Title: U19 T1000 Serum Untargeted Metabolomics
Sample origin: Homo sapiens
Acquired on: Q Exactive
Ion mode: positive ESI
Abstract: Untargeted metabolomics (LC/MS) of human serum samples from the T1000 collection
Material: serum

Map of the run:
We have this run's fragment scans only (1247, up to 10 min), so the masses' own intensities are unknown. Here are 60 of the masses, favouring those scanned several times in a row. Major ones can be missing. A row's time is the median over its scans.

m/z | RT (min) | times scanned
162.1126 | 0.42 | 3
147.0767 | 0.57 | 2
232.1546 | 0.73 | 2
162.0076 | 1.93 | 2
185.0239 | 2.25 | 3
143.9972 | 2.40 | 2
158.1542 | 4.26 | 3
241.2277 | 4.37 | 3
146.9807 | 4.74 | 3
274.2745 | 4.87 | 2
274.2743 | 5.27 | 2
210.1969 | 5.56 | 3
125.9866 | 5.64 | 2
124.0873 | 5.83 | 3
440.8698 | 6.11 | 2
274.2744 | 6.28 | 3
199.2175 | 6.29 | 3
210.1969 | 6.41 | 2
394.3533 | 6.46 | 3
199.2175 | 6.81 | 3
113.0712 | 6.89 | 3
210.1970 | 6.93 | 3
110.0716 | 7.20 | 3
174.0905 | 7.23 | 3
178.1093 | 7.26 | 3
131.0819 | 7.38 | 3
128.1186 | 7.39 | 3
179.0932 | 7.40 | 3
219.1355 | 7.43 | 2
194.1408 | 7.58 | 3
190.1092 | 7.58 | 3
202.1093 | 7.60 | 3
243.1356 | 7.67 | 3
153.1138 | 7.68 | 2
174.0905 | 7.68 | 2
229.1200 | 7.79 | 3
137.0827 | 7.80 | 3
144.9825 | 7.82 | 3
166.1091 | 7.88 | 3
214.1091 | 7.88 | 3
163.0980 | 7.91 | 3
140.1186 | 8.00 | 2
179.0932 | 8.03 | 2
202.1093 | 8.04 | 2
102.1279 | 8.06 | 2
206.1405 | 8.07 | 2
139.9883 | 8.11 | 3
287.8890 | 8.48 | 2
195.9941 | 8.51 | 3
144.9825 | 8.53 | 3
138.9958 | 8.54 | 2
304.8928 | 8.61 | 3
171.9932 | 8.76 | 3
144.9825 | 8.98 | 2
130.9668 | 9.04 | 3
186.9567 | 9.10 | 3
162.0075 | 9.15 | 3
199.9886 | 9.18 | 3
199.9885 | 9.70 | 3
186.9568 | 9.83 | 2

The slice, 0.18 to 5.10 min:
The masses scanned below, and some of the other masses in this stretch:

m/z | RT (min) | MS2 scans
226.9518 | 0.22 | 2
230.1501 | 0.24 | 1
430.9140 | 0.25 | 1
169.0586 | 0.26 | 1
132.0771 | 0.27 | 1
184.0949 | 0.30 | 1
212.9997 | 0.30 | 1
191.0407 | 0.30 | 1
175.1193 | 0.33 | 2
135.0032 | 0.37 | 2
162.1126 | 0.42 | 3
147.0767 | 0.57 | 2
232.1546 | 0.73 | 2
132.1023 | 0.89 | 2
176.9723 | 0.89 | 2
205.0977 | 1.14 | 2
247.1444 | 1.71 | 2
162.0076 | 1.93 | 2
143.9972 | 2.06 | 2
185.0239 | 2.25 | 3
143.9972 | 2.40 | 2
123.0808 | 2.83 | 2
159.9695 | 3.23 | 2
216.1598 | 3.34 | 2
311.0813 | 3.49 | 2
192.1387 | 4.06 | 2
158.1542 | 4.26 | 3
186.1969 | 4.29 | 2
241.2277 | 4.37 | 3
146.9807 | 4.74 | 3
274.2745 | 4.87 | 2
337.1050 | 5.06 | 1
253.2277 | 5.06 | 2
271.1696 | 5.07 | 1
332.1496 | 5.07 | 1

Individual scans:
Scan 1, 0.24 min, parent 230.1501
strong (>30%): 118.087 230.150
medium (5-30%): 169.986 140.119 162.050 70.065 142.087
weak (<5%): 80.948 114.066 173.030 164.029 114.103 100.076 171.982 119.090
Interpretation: Tentative composition C10H20N3O3+. Another ion of the same compound would help confirm this. Estimated probability 0.77.
Annotated peaks:
230.150: precursor
142.087: C7H12NO2+
140.119: C7H14N3+
118.087: C5H12NO2+
114.066: C4H8N3O+
70.065: C4H8N+

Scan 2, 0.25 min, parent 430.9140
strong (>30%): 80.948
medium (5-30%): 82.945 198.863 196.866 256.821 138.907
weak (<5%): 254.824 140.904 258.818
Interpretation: Likely salt cluster ion. Estimated probability 0.80.

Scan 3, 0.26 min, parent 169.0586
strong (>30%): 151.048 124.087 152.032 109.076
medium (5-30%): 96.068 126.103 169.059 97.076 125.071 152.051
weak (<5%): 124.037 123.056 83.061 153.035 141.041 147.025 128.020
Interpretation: [M+Na]+ of C5H10N2O3: Glutamine, NC(=O)CCC(N)C(=O)O. Estimated probability 0.94. Likely class: Carboxylic acids and derivatives.
Structure candidates for C5H10N2O3 [M+Na]+, most likely first:
94% Glutamine, NC(=O)CCC(N)C(=O)O
6% not listed
Annotated peaks:
169.059: precursor
152.032: C5H7NNaO3+
151.048: C5H8N2NaO2+
124.037: C4H7NNaO2+

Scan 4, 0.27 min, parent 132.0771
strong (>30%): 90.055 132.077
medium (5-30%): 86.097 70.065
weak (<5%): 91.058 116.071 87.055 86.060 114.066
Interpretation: [M+H]+ of C4H9N3O2, probably Creatine, CN(CC(=O)O)C(=N)N. Estimated probability 0.89.
Structure candidates for C4H9N3O2 [M+H]+, most likely first:
89% Creatine, CN(CC(=O)O)C(=N)N
11% not listed
Annotated peaks:
132.077: precursor
90.055: C3H8NO2+

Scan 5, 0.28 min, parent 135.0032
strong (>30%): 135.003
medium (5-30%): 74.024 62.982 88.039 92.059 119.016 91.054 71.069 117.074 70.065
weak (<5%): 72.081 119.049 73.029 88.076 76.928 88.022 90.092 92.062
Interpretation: No formula scored well. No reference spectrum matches.

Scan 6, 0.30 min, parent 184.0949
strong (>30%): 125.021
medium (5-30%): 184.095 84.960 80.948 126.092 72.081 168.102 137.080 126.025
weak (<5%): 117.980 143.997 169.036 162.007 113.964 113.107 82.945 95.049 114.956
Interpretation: Tentatively Carnitine, C[N+](C)(C)CC(O)CC(=O)O or a related isomer (C7H15NO3, [M+Na]+). Estimated probability 0.54.
Structure candidates for C7H16NO3 [M+Na]+, most likely first:
44% Carnitine, C[N+](C)(C)CC(O)CC(=O)O
56% not listed
Annotated peaks:
184.095: precursor
126.092: C7H12NO+
125.021: C4H6NaO3+
72.081: C4H10N+

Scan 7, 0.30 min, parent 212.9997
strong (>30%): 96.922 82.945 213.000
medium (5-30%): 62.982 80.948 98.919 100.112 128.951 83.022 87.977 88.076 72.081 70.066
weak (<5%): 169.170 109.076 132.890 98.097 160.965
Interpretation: Likely inorganic or metal-containing ion. Estimated probability 0.80.

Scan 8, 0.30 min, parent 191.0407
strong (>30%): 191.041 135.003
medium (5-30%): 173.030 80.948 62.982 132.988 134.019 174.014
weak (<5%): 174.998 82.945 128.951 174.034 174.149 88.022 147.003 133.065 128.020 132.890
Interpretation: Appears at about the same time as scan 3, and the two masses fit one molecule, C5H10N2O3, as [M+Na]+ there and [M+2Na-H]+ here. From this scan alone: Losses from the precursor: NH3 to 174.014, H2O to 173.030. No formula scored well. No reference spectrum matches.

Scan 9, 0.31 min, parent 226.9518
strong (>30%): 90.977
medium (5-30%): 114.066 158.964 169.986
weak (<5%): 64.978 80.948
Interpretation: Likely salt cluster ion. Estimated probability 0.80.

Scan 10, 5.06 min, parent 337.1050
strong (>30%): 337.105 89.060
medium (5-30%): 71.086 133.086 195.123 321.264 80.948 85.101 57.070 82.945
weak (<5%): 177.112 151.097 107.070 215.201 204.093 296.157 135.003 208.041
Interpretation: Tentative composition C18H18NaO5+. Another ion of the same compound would help confirm this. Estimated probability 0.81.
Annotated peaks:
337.105: precursor
107.070: C4H11O3+
85.101: C6H13+
71.086: C5H11+
57.070: C4H9+

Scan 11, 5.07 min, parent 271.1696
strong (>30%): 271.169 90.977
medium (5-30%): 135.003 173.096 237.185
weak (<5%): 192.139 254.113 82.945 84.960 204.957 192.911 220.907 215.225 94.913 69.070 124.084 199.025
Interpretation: Tentative composition C18H23O2+. This spectrum alone may not be enough to confirm it.

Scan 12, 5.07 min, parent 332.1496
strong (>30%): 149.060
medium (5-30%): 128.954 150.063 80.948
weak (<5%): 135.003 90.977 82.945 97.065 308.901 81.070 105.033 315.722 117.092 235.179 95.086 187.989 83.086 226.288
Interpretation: Tentative composition C18H22NO5+. A better scan would help confirm this. Estimated probability 0.84.
Annotated peaks:
149.060: C9H9O2+

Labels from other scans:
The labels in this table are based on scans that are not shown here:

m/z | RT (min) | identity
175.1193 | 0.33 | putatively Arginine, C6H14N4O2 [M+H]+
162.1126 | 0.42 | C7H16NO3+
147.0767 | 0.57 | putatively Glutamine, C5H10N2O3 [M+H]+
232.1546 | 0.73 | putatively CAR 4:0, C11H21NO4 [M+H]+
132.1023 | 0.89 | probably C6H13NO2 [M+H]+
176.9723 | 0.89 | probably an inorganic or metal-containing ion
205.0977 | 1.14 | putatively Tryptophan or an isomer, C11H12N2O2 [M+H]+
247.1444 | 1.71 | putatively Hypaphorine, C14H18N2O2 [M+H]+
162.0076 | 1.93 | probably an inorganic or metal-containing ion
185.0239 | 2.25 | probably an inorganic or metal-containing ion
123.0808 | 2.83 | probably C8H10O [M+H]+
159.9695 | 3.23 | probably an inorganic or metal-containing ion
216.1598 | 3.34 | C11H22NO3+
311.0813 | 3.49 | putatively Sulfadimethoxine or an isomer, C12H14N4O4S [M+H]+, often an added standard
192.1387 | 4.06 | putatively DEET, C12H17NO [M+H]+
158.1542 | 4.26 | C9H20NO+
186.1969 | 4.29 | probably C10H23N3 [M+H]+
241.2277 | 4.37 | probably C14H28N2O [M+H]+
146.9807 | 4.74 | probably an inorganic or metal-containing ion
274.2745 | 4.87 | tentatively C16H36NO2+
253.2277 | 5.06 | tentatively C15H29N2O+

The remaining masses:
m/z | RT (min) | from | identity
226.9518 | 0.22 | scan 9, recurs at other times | probably a salt cluster ion (perhaps background, or a peak's tail)
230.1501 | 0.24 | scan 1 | tentatively C10H20N3O3+
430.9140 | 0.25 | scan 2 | probably a salt cluster ion
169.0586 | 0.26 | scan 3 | Glutamine, C5H10N2O3 [M+Na]+
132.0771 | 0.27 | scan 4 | likely Creatine, C4H9N3O2 [M+H]+
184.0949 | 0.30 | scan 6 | tentatively Carnitine or an isomer, C7H15NO3 [M+Na]+
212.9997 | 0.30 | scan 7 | probably an inorganic or metal-containing ion
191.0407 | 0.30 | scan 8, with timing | probably [M+2Na-H]+ of the molecule that gives 169.0586 (Glutamine)
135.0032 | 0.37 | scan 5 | unlabelled
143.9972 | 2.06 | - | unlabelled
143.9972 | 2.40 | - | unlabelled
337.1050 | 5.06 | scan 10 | tentatively C18H18NaO5+
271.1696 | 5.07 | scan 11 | tentatively C18H23O2+
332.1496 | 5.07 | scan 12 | tentatively C18H22NO5+

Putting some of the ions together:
- At 0.26 min, 2 masses probably come from one molecule, Glutamine (C5H10N2O3): 169.0586 [M+Na]+ and 191.0407 [M+2Na-H]+.